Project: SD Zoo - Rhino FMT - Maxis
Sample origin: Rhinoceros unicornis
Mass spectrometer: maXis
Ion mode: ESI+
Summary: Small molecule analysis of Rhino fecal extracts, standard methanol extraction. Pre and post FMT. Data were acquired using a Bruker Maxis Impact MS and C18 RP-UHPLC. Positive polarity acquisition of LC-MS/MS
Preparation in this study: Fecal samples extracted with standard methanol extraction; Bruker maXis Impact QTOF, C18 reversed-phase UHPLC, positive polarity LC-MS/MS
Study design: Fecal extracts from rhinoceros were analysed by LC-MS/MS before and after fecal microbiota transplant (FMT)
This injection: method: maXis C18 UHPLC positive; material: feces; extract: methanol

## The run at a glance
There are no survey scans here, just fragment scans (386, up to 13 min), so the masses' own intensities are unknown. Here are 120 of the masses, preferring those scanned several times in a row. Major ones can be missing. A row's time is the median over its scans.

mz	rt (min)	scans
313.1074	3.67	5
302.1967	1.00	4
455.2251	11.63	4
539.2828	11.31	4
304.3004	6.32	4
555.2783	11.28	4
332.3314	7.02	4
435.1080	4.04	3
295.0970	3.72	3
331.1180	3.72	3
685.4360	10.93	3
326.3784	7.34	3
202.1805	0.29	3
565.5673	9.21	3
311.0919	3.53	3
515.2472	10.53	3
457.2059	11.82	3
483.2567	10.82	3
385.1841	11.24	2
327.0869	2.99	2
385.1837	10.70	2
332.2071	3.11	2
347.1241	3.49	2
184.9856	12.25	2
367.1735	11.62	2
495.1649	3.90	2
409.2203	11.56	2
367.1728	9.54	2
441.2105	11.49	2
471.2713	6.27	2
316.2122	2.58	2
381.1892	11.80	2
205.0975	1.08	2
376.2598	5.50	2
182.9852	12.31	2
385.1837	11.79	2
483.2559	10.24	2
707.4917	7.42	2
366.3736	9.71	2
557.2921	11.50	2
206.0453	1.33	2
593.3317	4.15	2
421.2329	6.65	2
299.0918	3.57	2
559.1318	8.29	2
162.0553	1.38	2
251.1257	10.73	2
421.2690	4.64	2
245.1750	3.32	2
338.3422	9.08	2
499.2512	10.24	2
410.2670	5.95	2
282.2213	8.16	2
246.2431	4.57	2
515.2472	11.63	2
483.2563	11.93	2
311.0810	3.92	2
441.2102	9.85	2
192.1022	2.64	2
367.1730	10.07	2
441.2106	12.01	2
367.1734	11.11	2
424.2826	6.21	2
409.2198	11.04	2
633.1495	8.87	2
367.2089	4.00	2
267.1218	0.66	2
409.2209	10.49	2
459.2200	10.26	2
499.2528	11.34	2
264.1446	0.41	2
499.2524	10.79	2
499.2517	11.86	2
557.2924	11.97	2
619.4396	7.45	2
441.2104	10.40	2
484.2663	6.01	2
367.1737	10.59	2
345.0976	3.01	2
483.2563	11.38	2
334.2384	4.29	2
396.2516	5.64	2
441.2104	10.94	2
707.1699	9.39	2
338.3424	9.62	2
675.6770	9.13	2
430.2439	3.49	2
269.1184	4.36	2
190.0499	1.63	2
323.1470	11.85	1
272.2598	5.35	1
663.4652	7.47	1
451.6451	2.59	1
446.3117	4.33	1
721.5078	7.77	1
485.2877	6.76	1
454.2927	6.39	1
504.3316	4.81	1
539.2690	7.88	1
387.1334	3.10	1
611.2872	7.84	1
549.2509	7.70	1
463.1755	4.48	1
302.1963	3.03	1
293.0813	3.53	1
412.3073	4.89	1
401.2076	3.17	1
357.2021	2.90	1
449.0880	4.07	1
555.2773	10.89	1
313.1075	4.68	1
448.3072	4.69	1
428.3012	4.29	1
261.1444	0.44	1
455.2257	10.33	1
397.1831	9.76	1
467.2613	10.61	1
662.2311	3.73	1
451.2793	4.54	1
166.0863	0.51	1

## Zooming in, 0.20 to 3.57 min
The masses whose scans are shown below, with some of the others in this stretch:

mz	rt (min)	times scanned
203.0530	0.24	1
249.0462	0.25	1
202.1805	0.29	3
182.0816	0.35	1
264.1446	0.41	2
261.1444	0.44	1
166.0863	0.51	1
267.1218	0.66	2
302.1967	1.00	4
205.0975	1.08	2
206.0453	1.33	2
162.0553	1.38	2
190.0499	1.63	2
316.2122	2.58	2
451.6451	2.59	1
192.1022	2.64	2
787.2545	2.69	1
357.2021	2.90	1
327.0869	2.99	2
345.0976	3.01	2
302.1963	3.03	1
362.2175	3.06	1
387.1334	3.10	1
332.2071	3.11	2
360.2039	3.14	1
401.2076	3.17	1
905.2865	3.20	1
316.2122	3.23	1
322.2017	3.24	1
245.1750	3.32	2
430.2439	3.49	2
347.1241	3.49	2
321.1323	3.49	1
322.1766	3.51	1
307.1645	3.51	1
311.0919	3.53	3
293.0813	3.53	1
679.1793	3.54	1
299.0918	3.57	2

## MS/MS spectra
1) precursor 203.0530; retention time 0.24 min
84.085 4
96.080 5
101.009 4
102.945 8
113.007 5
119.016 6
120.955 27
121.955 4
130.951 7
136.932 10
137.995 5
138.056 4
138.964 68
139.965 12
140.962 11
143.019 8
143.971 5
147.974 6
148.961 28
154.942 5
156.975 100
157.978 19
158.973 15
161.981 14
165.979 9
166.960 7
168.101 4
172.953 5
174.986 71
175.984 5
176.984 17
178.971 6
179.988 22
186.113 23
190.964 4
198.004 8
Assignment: Likely inorganic or metal-containing ion.

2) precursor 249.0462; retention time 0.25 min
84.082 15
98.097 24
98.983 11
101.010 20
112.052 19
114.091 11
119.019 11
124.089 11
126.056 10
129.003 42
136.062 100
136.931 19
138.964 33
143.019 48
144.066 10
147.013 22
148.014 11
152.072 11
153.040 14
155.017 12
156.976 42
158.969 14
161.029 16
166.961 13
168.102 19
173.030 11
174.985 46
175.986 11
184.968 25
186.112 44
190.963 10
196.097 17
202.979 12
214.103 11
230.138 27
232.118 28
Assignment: No confident match or formula.

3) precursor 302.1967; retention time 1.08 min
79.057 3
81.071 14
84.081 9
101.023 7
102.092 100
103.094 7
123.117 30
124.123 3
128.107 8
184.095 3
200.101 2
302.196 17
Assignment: [M+H]+ of C15H27NO5; best candidate, uncertain: CC1(C)CC(OC(=O)CCC(=O)O)CC(C)(C)N1CCO.
Ranked candidates for C15H27NO5 [M+H]+: CC1(C)CC(OC(=O)CCC(=O)O)CC(C)(C)N1CCO 0.65; CC1(C)CC(O)CC(C)(C)N1CCOC(=O)CCC(=O)O 0.05; CCON1C(C)(C)CC(OC(=O)CCC(=O)O)CC1(C)C 0.04; CC(O)N1C(C)(C)CC(OC(=O)CCC(=O)O)CC1(C)C 0.03; something else 0.23
Peak formulas, by exact mass: 84.081 C5H10N+; 101.023 C4H5O3+; 102.092 C5H12NO+; 123.117 C9H15+ (C6H13NO5 lost); 128.107 C7H14NO+ (C8H14O4 lost); 302.196 precursor

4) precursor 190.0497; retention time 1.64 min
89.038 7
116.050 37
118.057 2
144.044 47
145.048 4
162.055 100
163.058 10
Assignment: Likely Kynurenic acid, O=C(O)c1cc(=O)c2ccccc2[nH]1 (C10H7NO3, [M+H]+). Class: Quinolines and derivatives.
Ranked candidates for C10H7NO3 [M+H]+: Kynurenic acid, O=C(O)c1cc(=O)c2ccccc2[nH]1 0.71; 8-hydroxy-2-quinolinecarboxylic acid, O=C(O)c1ccc2cccc(O)c2n1 0.05; something else 0.24
Peak formulas, by exact mass: 116.050 C8H6N+ (C2H2O3 lost); 144.044 C9H6NO+ (CH2O2 lost); 162.055 C9H8NO2+ (CO lost)

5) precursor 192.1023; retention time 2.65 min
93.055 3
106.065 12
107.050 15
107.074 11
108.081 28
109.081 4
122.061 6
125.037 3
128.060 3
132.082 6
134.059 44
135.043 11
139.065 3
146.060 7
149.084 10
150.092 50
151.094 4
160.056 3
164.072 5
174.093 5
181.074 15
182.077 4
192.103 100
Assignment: Ion formula C11H14NO2+; adduct and structure open. A better scan would help confirm this.
Peak formulas, by exact mass: 106.065 C7H8N+ (C4H6O2 lost); 107.050 C7H7O+ (C4H7NO lost); 107.074 C7H9N+•; 108.081 C7H10N+ (C4H4O2 lost); 134.059 C8H8NO+ (C3H6O lost); 146.060 C9H8NO+ (C2H6O lost); 149.084 C9H11NO+•; 150.092 C9H12NO+ (C2H2O lost); 174.093 C11H12NO+ (H2O lost); 192.103 precursor

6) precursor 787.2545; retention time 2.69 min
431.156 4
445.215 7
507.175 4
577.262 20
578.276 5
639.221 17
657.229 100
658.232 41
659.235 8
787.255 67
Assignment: Tentative composition C31H44N6O16P+. Class: Organooxygen compounds.
Peak formulas, by exact mass: 578.276 C27H41N5O7P+; 787.255 precursor

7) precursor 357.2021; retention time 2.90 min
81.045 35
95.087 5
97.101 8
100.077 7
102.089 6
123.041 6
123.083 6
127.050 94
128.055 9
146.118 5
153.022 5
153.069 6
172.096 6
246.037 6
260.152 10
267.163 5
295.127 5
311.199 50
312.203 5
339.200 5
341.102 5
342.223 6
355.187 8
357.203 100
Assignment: Fragments with one fitting formula: 146.118 C7H16NO2+, 127.050 C5H7N2O2+, 97.101 C7H13+, 81.045 C4H5N2+.

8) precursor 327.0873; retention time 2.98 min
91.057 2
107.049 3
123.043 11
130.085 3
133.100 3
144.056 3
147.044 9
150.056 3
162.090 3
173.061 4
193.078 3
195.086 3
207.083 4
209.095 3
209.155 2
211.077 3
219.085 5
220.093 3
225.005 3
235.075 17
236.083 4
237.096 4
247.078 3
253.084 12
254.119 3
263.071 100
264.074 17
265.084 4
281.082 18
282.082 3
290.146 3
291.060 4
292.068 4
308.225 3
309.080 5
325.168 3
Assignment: Ion C18H15O6+, likely [M+H]+ of C18H14O6; structure open. A better scan would help confirm this.
Peak formulas, by exact mass: 147.044 C9H7O2+ (C9H8O4 lost); 173.061 C11H9O2+ (C7H6O4 lost); 235.075 C16H11O2+ (C2H4O4 lost); 263.071 C17H11O3+ (CH2O2 + H2O lost); 281.082 C17H13O4+ (CH2O2 lost)

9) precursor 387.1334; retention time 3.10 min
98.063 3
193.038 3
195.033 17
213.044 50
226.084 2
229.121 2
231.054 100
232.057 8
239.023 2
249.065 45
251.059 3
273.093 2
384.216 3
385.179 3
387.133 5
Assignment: Tentative formulas, best first: C15H23N4O6S+ 0.14.

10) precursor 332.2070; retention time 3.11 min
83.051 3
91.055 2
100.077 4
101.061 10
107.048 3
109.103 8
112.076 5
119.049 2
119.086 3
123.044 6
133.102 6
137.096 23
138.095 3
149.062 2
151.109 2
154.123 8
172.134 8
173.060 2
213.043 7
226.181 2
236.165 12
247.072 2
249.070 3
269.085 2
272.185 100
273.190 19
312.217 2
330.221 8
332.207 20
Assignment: Ion C16H30NO6+, likely [M+H]+ of C16H29NO6; structure open.
Peak formulas, by exact mass: 101.061 C5H9O2+; 112.076 C6H10NO+; 133.102 C10H13+; 137.096 C9H13O+ (C7H17NO5 lost); 154.123 C9H16NO+ (C7H14O5 lost); 172.134 C9H18NO2+ (C7H12O4 lost); 236.165 C14H22NO2+; 272.185 C14H26NO4+ (C2H4O2 lost); 332.207 precursor

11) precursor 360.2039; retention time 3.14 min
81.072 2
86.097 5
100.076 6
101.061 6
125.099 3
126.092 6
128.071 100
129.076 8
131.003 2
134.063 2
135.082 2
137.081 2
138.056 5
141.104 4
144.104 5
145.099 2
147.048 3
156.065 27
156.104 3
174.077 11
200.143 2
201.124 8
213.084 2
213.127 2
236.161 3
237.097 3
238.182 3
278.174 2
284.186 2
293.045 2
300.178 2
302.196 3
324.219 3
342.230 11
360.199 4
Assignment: Ion C17H30NO7+, likely [M+H]+ of C17H29NO7; structure open.
Peak formulas, by exact mass: 86.097 C5H12N+; 100.076 C5H10NO+; 101.061 C5H9O2+; 126.092 C7H12NO+; 128.071 C6H10NO2+; 156.065 C7H10NO3+; 174.077 C7H12NO4+ (C10H18O3 lost); 360.199 precursor

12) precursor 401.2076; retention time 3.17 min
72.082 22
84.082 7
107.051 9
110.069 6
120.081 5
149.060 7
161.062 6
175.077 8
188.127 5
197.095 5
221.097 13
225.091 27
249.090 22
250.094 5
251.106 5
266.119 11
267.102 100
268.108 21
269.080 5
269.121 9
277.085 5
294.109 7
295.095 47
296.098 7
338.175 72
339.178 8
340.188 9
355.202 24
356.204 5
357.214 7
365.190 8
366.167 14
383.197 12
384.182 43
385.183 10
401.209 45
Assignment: Tentative composition C22H29N2O5+.
Peak formulas, by exact mass: 84.082 C5H10N+; 120.081 C8H10N+; 149.060 C9H9O2+; 221.097 C16H13O+ (C6H16N2O4 lost); 225.091 C15H13O2+ (C7H16N2O3 lost); 251.106 C17H15O2+ (C5H14N2O3 lost); 266.119 C17H16NO2+ (C5H13NO3 lost); 267.102 C17H15O3+ (C5H14N2O2 lost); 269.080 C16H13O4+ (C6H16N2O lost); 338.175 C21H24NO3+ (CH5NO2 lost); 355.202 C21H27N2O3+ (CH2O2 lost); 383.197 C22H27N2O4+ (H2O lost); 384.182 C22H26NO5+ (NH3 lost)

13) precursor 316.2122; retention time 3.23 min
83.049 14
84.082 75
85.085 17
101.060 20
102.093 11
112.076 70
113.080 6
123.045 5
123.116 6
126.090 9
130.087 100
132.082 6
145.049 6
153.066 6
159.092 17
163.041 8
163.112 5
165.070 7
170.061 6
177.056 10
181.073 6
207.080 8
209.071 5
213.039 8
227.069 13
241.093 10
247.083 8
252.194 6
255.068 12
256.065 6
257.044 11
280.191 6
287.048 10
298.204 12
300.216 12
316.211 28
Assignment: Tentative composition C16H30NO5+. A better scan would help confirm this.
Peak formulas, by exact mass: 83.049 C5H7O+; 101.060 C5H9O2+; 112.076 C6H10NO+; 123.116 C9H15+ (C7H15NO5 lost); 130.087 C6H12NO2+ (C10H18O3 lost); 132.082 C9H10N+; 145.049 C6H9O4+ (C10H21NO lost); 163.112 C11H15O+; 165.070 C13H9+; 280.191 C16H26NO3+ (2 H2O lost); 316.211 precursor

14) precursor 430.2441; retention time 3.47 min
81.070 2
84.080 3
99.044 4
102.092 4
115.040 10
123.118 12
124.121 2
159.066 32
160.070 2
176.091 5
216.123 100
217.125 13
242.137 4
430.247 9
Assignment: Likely COC(=O)CCC(=O)OCCN1C(C)(C)CC(OC(=O)CCC(=O)OC)CC1(C)C (C21H35NO8, [M+H]+). Class: Carboxylic acids and derivatives.
Ranked candidates for C21H35NO8 [M+H]+: COC(=O)CCC(=O)OCCN1C(C)(C)CC(OC(=O)CCC(=O)OC)CC1(C)C 0.78; something else 0.22
Peak formulas, by exact mass: 102.092 C5H12NO+; 115.040 C5H7O3+ (piece *C(=O)CCC(=O)OC); 159.066 C7H11O4+ (piece *CCOC(=O)CCC(=O)OC); 176.091 C7H14NO4+; 216.123 C10H18NO4+; 430.247 precursor

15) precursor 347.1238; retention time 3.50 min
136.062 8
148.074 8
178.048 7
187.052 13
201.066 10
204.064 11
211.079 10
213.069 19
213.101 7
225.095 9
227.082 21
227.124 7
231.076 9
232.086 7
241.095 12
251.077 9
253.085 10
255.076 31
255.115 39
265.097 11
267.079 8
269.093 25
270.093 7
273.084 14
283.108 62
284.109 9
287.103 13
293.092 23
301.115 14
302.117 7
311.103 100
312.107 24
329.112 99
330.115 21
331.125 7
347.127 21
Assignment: Ion C17H19N2O6+, likely [M+H]+ of C17H18N2O6; structure open.
Ranked candidates for C17H18N2O6 [M+H]+: O=Cc1cc(CCC(=O)O)c(Cc2[nH]c(C=O)cc2CCC(=O)O)[nH]1 0.20; something else 0.80
Peak formulas, by exact mass: 201.066 C11H9N2O2+ (C6H10O4 lost); 213.101 C13H13N2O+ (C4H6O5 lost); 227.082 C13H11N2O2+ (C4H8O4 lost); 241.095 C11H15NO5+•; 255.076 C14H11N2O3+ (C3H8O3 lost); 265.097 C16H13N2O2+; 269.093 C15H13N2O3+ (C2H6O3 lost); 283.108 C16H15N2O3+ (CH2O2 + H2O lost); 287.103 C15H15N2O4+ (C2H4O2 lost); 293.092 C17H13N2O3+ (3 H2O lost); 311.103 C17H15N2O4+ (2 H2O lost); 329.112 C17H17N2O5+ (H2O lost); 347.127 precursor

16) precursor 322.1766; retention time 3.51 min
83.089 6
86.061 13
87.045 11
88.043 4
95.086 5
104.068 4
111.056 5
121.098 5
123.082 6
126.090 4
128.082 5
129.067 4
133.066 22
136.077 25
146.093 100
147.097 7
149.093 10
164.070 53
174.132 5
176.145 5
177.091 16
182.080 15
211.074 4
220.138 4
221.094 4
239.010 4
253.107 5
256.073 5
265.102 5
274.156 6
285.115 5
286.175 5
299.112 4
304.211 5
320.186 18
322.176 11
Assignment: Tentative composition C16H24N3O4+.
Peak formulas, by exact mass: 95.086 C7H11+; 111.056 C5H7N2O+; 121.098 C4H13N2O2+; 128.082 C5H10N3O+ (C11H14O3 lost); 133.066 C9H9O+ (C7H15N3O3 lost); 136.077 C8H10NO+ (C8H14N2O3 lost); 146.093 C5H12N3O2+ (C11H12O2 lost); 149.093 C5H13N2O3+ (C11H11NO lost); 164.070 C9H10NO2+ (C7H14N2O2 lost); 177.091 C11H13O2+ (C5H11N3O2 lost); 274.156 C15H20N3O2+ (CH4O2 lost); 322.176 precursor

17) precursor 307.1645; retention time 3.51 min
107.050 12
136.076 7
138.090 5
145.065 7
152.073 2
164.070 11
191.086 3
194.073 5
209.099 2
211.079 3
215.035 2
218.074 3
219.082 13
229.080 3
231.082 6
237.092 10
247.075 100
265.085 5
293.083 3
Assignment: Ion formula C16H23N2O4+; adduct and structure open. A better scan would help confirm this. Some main peaks are unassigned, so the spectrum may be mixed.

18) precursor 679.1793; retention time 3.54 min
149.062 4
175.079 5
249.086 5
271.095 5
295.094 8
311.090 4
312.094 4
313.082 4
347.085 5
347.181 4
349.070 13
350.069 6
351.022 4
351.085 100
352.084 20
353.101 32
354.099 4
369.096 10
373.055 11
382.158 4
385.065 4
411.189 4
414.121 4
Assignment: Tentative composition C36H32NaO12+.
Peak formulas, by exact mass: 271.095 C14H16NaO4+; 295.094 C16H16NaO4+

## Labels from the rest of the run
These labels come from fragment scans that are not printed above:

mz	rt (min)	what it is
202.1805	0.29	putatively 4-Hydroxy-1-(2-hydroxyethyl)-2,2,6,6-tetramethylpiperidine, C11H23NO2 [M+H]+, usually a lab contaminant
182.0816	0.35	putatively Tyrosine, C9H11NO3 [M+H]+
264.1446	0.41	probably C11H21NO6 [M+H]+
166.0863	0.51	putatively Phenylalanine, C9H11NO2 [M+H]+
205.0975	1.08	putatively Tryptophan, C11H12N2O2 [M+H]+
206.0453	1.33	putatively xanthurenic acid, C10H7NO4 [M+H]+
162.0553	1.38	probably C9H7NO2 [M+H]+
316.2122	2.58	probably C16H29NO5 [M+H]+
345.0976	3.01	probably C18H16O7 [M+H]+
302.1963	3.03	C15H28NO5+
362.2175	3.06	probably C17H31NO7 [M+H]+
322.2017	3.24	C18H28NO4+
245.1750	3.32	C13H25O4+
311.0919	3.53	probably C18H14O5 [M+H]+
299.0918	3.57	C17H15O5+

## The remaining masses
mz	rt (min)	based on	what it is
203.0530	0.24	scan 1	probably an inorganic or metal-containing ion
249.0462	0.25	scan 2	unassigned
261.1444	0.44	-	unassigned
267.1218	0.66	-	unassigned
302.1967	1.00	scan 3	tentatively CC1(C)CC(OC(=O)CCC(=O)O)CC(C)(C)N1CCO, C15H27NO5 [M+H]+, usually a lab contaminant
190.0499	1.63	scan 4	likely Kynurenic acid, C10H7NO3 [M+H]+
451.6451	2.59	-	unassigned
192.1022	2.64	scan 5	probably C11H14NO2+
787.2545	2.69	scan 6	tentatively C31H44N6O16P+
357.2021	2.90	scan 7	unassigned
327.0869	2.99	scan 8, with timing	probably [M+H-H2O]+ of the molecule that gives 345.0976 (C18H16O7)
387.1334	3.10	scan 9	unassigned
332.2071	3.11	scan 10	probably C16H29NO6 [M+H]+
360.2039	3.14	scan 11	probably C17H29NO7 [M+H]+
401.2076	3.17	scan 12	tentatively C22H29N2O5+
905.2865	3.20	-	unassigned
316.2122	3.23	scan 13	tentatively C16H30NO5+
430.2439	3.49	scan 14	likely COC(=O)CCC(=O)OCCN1C(C)(C)CC(OC(=O)CCC(=O)OC)CC1(C)C, C21H35NO8 [M+H]+, usually a lab contaminant
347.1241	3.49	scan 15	probably C17H18N2O6 [M+H]+
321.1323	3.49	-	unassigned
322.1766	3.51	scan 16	tentatively C16H24N3O4+
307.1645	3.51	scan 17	probably C16H23N2O4+ (the spectrum may be mixed)
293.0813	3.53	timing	probably [M+H-H2O]+ of the molecule that gives 311.0919 (C18H14O5)
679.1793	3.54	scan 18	tentatively C36H32NaO12+

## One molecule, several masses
- At 3.01 min, 2 masses probably come from one molecule, C18H16O7: 345.0976 [M+H]+ and 327.0869 [M+H-H2O]+.
- At 3.53 min, 2 masses probably come from one molecule, C18H14O5: 311.0919 [M+H]+ and 293.0813 [M+H-H2O]+.